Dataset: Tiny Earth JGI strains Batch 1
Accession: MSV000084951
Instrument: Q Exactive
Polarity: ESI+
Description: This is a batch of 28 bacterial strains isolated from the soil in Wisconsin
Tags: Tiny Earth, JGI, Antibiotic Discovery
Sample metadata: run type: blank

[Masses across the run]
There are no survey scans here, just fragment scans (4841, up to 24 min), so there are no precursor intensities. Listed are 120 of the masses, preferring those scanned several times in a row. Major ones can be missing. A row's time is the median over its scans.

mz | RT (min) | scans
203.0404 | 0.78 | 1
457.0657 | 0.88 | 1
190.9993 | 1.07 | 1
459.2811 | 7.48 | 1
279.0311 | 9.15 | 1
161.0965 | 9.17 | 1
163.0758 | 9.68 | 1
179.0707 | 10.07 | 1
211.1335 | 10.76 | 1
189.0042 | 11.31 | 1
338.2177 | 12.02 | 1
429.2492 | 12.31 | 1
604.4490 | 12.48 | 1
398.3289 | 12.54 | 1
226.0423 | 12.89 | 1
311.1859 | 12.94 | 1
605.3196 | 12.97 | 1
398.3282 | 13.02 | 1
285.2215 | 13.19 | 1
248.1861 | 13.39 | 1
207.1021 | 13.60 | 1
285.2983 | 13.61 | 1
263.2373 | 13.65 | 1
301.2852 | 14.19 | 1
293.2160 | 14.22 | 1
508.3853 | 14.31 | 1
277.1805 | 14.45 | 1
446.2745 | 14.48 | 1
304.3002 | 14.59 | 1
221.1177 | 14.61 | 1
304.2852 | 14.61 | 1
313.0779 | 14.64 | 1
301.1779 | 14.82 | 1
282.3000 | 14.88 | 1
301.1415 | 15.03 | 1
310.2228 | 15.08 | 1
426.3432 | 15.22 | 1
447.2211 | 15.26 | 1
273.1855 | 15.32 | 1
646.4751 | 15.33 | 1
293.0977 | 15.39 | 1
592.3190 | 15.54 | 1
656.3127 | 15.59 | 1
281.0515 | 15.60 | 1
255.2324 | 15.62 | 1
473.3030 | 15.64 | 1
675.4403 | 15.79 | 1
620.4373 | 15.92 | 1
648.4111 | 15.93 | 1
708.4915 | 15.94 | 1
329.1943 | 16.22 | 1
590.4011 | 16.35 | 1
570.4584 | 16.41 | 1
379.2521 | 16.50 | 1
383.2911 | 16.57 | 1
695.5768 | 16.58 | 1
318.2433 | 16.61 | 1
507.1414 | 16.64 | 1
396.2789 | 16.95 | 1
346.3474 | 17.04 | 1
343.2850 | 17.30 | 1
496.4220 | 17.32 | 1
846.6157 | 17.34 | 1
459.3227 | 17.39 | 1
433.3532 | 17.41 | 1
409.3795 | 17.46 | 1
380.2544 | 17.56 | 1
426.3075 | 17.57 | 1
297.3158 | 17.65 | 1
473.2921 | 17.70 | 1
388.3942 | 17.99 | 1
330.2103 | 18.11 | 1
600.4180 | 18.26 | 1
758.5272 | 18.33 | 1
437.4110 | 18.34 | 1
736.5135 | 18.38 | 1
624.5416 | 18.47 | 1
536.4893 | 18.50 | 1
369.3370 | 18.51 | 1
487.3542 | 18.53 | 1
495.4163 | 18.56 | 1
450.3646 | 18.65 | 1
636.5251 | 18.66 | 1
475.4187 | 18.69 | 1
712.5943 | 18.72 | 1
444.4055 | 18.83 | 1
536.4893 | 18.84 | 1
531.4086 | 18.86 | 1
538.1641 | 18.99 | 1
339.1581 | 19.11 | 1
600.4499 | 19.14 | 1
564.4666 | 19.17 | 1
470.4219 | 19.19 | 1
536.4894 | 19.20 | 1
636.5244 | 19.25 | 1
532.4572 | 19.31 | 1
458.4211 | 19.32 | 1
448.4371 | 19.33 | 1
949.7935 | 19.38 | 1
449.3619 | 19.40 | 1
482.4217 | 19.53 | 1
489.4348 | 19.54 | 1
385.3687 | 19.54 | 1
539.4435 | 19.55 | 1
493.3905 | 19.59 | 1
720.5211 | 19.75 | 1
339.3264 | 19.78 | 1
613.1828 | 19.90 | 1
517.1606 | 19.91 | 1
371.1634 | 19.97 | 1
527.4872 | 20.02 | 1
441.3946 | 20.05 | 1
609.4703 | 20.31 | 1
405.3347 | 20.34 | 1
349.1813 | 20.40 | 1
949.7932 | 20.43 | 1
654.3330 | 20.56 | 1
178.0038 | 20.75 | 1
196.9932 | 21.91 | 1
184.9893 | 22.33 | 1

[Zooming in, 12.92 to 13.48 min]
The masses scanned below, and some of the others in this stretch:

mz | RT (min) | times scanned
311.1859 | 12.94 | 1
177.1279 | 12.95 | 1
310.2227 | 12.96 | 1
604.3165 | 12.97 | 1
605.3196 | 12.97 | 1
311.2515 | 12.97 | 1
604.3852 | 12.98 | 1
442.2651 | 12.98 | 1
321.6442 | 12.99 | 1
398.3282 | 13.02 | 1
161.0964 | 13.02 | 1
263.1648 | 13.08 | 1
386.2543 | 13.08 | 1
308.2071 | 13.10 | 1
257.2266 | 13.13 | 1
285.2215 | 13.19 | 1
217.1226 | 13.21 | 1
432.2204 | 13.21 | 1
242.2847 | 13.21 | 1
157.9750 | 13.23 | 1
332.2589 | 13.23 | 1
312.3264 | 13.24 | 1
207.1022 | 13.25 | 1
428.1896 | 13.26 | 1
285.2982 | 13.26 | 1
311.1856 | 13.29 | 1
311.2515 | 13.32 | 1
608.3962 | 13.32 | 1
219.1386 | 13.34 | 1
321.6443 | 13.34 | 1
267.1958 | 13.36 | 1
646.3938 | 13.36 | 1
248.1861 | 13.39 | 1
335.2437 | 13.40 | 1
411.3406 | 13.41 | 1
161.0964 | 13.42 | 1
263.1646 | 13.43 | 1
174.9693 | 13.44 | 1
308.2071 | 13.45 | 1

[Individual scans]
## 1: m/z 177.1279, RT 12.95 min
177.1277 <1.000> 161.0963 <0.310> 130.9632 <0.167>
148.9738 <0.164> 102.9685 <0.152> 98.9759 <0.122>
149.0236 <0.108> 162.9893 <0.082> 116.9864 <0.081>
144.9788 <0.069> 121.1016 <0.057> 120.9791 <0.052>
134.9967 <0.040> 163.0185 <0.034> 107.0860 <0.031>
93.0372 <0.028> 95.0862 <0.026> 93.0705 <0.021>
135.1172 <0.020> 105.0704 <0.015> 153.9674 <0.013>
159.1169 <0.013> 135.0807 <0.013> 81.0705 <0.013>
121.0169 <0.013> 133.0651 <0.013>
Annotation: Tentative composition C12H17O+.

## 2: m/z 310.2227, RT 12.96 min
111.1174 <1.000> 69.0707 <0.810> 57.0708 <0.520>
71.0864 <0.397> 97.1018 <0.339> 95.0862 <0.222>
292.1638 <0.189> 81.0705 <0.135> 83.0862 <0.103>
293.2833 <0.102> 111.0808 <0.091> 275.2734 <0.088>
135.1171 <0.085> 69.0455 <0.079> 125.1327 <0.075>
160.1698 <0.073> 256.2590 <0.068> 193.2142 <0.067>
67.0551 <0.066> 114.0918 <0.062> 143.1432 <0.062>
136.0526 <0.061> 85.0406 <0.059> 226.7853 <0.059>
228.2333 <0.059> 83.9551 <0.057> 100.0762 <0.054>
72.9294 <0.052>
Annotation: C14H32NO6+; most likely C14H28O6 as [M+NH4]+. No structure assigned.
Peak formulas, by exact mass:
  57.0708 C4H9+
  67.0551 C5H7+
  69.0707 C5H9+
  71.0864 C5H11+
  81.0705 C6H9+
  83.0862 C6H11+
  95.0862 C7H11+
  97.1018 C7H13+
  111.0808 C7H11O+
  111.1174 C8H15+
  125.1327 C9H17+
  135.1171 C10H15+
  143.1432 C9H19O+
  160.1698 C9H22NO+

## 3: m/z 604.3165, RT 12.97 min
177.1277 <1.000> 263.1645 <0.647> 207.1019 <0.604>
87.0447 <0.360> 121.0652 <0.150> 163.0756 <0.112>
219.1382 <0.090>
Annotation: Candidate ion formulas, none certain: C29H50NO10S+, score 0.71. If C29H50NO10S+: assigned product ions: 263.1645 C16H23O3+, 219.1382 C14H19O2+, 207.1019 C12H15O3+, 177.1277 C12H17O+, 163.0756 C10H11O2+, 121.0652 C8H9O+, 87.0447 C4H7O2+. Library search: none.

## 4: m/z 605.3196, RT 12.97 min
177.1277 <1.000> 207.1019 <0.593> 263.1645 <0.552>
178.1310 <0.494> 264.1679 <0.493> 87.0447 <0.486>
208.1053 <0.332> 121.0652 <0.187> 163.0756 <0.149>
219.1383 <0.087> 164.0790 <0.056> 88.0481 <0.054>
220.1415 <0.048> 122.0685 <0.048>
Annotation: Fragments with one fitting formula: 121.0652 C8H9O+, 87.0447 C4H7O2+. No formula scored well. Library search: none.

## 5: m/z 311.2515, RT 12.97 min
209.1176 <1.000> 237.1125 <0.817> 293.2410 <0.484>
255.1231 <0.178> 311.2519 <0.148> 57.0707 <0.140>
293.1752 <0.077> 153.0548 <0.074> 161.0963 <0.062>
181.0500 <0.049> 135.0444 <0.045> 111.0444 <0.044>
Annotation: Losses from the precursor: H2O to 293.2410. Fragments with one fitting formula: 57.0707 C4H9+. No formula scored well. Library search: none.

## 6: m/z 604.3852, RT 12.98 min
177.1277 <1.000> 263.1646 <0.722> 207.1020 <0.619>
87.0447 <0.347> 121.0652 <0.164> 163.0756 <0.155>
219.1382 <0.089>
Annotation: [M+NH4]+ of C34H50O8, probably Cc1cc(CCC(=O)OCCOCCOCCOC(=O)CCc2cc(C)c(O)c(C(C)(C)C)c2)cc(C(C)(C)C)c1O. Likely class: Benzene and substituted derivatives.
Peak formulas, by exact mass:
  87.0447 C4H7O2+
  121.0652 C8H9O+
  163.0756 C10H11O2+
  177.1277 C12H17O+ from *Cc1cc(C)c(O)c(C(C)(C)C)c1
  207.1020 C12H15O3+
  219.1382 C14H19O2+ from *C(=O)CCc1cc(C)c(O)c(C(C)(C)C)c1
  263.1646 C16H23O3+ from *CCOC(=O)CCc1cc(C)c(O)c(C(C)(C)C)c1
Ranked candidates for C34H50O8 [M+NH4]+:
  Cc1cc(CCC(=O)OCCOCCOCCOC(=O)CCc2cc(C)c(O)c(C(C)(C)C)c2)cc(C(C)(C)C)c1O, p=73%
  none of these, p=27%

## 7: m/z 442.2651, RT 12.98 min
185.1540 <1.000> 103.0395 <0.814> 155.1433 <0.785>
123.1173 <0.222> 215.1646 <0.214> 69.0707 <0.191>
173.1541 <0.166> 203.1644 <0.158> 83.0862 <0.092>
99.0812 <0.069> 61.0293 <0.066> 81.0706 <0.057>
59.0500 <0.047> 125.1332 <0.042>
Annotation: C19H40NO10+; most likely C19H36O10 as [M+NH4]+. No structure assigned.
Peak formulas, by exact mass:
  59.0500 C3H7O+
  61.0293 C2H5O2+
  69.0707 C5H9+
  81.0706 C6H9+
  83.0862 C6H11+
  99.0812 C6H11O+
  103.0395 C4H7O3+
  123.1173 C9H15+
  125.1332 C9H17+
  155.1433 C10H19O+
  173.1541 C10H21O2+
  185.1540 C11H21O2+
  203.1644 C11H23O3+
  215.1646 C12H23O3+

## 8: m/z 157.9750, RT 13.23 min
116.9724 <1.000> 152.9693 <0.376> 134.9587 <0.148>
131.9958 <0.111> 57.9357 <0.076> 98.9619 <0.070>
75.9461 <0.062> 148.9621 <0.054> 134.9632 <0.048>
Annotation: Reads as inorganic or metal-containing ion.

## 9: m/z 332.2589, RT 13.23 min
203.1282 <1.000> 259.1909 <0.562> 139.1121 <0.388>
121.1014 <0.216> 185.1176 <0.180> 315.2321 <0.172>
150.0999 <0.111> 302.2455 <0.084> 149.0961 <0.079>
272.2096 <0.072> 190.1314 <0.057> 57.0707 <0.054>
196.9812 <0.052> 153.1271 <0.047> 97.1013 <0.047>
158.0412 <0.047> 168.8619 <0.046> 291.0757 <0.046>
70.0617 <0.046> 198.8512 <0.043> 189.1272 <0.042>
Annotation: Losses from the precursor: NH3 to 315.2321. Fragments with one fitting formula: 139.1121 C9H15O+, 121.1014 C9H13+, 57.0707 C4H9+. No formula scored well. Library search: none.

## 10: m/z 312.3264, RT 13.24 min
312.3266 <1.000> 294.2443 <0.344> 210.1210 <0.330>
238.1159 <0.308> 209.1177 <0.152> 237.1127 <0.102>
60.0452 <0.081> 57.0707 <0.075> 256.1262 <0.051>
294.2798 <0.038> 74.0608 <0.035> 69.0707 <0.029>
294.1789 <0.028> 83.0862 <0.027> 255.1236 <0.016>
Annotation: Tentative composition C20H42NO+. Much of the strong signal is not assigned to this ion.

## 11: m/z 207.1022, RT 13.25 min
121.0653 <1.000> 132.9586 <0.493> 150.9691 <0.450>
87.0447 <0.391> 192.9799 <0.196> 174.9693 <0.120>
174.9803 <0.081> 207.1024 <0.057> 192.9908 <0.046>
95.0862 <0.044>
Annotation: The ion is C12H15O3+.
Peak formulas, by exact mass:
  87.0447 C4H7O2+
  95.0862 C7H11+
  121.0653 C8H9O+ (C4H6O2 lost)
  207.1024 C12H15O3+ (precursor)

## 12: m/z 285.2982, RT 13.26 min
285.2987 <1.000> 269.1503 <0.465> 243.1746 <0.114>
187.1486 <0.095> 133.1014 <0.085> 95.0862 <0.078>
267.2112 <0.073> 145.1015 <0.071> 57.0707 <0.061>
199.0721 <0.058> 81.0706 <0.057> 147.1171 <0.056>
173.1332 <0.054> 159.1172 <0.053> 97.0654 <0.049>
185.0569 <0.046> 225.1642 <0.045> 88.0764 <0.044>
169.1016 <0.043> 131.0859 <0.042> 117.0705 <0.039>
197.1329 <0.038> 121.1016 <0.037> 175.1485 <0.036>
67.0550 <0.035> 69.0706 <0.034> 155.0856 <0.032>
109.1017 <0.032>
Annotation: Fragments with one fitting formula: 81.0706 C6H9+, 69.0706 C5H9+, 67.0550 C5H7+, 57.0707 C4H9+. No formula scored well. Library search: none.

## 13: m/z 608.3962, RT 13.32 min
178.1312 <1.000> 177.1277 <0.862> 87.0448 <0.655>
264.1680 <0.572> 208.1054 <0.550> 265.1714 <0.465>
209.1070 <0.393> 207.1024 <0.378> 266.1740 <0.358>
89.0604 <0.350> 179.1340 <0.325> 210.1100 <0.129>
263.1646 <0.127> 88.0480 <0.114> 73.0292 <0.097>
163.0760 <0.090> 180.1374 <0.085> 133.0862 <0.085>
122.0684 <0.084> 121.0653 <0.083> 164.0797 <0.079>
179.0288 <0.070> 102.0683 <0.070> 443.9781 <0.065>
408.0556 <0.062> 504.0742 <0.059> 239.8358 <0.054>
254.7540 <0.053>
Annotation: Fragments with one fitting formula: 133.0862 C6H13O3+, 121.0653 C8H9O+, 89.0604 C4H9O2+, 87.0448 C4H7O2+, 73.0292 C3H5O2+. No formula scored well. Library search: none.

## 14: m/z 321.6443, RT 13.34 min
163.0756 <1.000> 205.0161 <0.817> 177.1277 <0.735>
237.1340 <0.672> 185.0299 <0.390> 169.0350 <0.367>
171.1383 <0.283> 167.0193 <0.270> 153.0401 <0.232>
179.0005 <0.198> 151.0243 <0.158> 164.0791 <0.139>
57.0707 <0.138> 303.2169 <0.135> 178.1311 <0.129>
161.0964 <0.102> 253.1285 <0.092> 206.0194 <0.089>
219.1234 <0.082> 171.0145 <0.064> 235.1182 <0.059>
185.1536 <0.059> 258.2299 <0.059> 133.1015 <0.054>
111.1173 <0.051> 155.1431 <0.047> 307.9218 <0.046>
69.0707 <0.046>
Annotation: Fragments with one fitting formula: 111.1173 C8H15+, 57.0707 C4H9+. No formula scored well. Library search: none.

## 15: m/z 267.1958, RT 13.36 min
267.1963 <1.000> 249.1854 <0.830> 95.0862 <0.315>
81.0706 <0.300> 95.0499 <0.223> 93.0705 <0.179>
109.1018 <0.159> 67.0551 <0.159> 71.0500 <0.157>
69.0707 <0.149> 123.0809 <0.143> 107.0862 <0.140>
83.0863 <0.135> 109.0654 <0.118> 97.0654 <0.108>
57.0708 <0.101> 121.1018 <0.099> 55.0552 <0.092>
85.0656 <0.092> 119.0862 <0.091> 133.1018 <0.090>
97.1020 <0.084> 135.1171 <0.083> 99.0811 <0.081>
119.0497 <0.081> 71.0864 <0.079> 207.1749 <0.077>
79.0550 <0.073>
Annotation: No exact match. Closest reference: FA 18:3;O ([M+H]+ 295.2268), shifted by -28.0313 (-C2H4). Ion C16H27O3+, neutral C16H26O3. Likely change: C2H4 fewer (chain two carbons shorter). Treat the relationship as a lead only.
Peak formulas, by exact mass:
  55.0552 C4H7+
  57.0708 C4H9+
  67.0551 C5H7+
  69.0707 C5H9+
  71.0500 C4H7O+
  71.0864 C5H11+
  79.0550 C6H7+
  81.0706 C6H9+
  83.0863 C6H11+
  85.0656 C5H9O+
  93.0705 C7H9+
  95.0499 C6H7O+
  95.0862 C7H11+
  97.0654 C6H9O+
  97.1020 C7H13+
  99.0811 C6H11O+
  107.0862 C8H11+
  109.0654 C7H9O+
  109.1018 C8H13+
  119.0862 C9H11+
  121.1018 C9H13+
  123.0809 C8H11O+
  133.1018 C10H13+
  135.1171 C10H15+
  249.1854 C16H25O2+ (H2O lost)
  267.1963 C16H27O3+ (precursor)

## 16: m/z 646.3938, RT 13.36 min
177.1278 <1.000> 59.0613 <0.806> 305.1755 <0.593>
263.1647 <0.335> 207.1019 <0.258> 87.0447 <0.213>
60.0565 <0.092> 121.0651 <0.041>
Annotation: C36H56NO9+; most likely C36H52O9 as [M+NH4]+. No structure assigned.
Peak formulas, by exact mass:
  87.0447 C4H7O2+
  121.0651 C8H9O+
  177.1278 C12H17O+
  207.1019 C12H15O3+
  263.1647 C16H23O3+
  305.1755 C18H25O4+
Ranked candidates for C36H52O9 [M+NH4]+:
  CC(=O)Oc1c(C)cc(CCC(=O)OCCOCCOCCOC(=O)CCc2cc(C)c(O)c(C(C)(C)C)c2)cc1C(C)(C)C (in silico), p=20%
  none of these, p=80%

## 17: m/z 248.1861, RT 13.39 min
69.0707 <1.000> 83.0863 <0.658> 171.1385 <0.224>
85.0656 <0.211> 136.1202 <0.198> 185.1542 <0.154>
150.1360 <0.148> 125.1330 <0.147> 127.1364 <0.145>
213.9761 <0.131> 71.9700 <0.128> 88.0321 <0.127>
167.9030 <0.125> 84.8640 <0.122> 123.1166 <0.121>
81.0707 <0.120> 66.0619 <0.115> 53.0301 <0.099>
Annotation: The ion is C12H26NO4+.
Peak formulas, by exact mass:
  69.0707 C5H9+
  81.0707 C6H9+
  83.0863 C6H11+
  85.0656 C5H9O+
  88.0321 C7H4+•
  123.1166 C9H15+
  125.1330 C9H17+
  171.1385 C10H19O2+ (C2H7NO2 lost)
  185.1542 C11H21O2+ (CH5NO2 lost)

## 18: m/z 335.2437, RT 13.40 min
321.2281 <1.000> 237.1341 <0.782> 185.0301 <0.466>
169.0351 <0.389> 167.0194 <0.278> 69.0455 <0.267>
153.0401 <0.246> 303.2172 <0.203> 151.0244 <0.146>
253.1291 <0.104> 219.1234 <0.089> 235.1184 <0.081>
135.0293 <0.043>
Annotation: Losses from the precursor: CH4O to 303.2172. Fragments with one fitting formula: 69.0455 C3H5N2+. No formula scored well. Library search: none.

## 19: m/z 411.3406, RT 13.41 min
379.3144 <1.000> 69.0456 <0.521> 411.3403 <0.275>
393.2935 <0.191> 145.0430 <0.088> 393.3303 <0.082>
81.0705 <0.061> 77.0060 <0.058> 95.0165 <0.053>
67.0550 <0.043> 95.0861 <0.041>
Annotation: Losses from the precursor: CH4O to 379.3144. Fragments with one fitting formula: 81.0705 C6H9+, 69.0456 C3H5N2+. Candidate ion formulas, none certain: C24H47N2OS+, score 0.21. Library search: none.

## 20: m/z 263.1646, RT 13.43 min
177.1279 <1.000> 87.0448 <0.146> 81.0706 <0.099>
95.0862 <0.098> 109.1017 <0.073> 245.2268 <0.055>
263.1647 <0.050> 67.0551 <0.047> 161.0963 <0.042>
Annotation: The ion is C16H23O3+.
Peak formulas, by exact mass:
  67.0551 C5H7+
  81.0706 C6H9+
  87.0448 C4H7O2+
  95.0862 C7H11+
  109.1017 C8H13+
  161.0963 C11H13O+
  177.1279 C12H17O+ (C4H6O2 lost)
  263.1647 C16H23O3+ (precursor)

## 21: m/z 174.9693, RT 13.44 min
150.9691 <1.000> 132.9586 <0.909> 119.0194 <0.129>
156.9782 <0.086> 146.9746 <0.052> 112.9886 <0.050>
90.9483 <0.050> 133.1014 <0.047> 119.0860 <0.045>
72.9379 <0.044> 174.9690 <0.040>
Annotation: Reads as inorganic or metal-containing ion.

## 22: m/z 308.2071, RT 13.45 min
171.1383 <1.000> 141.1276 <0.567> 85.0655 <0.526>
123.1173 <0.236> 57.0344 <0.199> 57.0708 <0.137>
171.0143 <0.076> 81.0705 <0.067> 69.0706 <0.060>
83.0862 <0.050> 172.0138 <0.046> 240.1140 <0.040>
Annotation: C14H30NO6+; most likely C14H26O6 as [M+NH4]+. No structure assigned.
Peak formulas, by exact mass:
  57.0344 C3H5O+
  57.0708 C4H9+
  69.0706 C5H9+
  81.0705 C6H9+
  83.0862 C6H11+
  85.0655 C5H9O+
  123.1173 C9H15+
  141.1276 C9H17O+
  171.1383 C10H19O2+

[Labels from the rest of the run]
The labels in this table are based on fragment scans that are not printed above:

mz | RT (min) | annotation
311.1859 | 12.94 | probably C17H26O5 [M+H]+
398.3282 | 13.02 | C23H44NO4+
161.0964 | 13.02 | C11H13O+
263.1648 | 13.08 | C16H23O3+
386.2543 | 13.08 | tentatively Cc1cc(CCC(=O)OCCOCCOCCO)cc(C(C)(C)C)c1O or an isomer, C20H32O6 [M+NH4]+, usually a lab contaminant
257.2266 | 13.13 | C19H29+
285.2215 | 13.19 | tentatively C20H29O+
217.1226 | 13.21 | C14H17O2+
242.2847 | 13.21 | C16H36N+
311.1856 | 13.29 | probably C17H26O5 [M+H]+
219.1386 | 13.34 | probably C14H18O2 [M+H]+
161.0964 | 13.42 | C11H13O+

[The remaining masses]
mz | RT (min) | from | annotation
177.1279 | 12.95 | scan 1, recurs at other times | tentatively C12H17O+ (perhaps background, or a peak's tail)
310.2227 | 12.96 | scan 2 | probably C14H28O6 [M+NH4]+
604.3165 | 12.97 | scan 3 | unknown
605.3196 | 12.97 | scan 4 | unknown
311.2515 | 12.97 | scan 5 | unknown
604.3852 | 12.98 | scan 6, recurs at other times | likely Cc1cc(CCC(=O)OCCOCCOCCOC(=O)CCc2cc(C)c(O)c(C(C)(C)C)c2)cc(C(C)(C)C)c1O, C34H50O8 [M+NH4]+, usually a lab contaminant (perhaps background, or a peak's tail)
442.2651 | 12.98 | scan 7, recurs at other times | probably C19H36O10 [M+NH4]+ (perhaps background, or a peak's tail)
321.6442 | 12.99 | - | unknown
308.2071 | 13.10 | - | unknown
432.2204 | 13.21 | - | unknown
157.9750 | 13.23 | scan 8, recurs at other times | probably an inorganic or metal-containing ion (perhaps background, or a peak's tail)
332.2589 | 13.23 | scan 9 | unknown
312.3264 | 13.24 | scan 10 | tentatively C20H42NO+ (the spectrum may be mixed)
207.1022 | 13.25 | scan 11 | C12H15O3+
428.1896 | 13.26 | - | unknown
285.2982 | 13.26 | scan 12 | unknown
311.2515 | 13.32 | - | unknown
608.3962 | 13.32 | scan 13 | unknown
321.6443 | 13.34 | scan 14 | unknown
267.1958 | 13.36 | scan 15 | probably C16H26O3 [M+H]+
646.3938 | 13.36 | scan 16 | probably C36H52O9 [M+NH4]+
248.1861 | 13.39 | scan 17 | C12H26NO4+
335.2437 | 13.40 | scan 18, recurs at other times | unknown (perhaps background, or a peak's tail)
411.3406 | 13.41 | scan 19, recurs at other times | unknown (perhaps background, or a peak's tail)
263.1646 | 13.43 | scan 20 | C16H23O3+
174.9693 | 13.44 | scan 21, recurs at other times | probably an inorganic or metal-containing ion (perhaps background, or a peak's tail)
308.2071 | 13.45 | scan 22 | probably C14H26O6 [M+NH4]+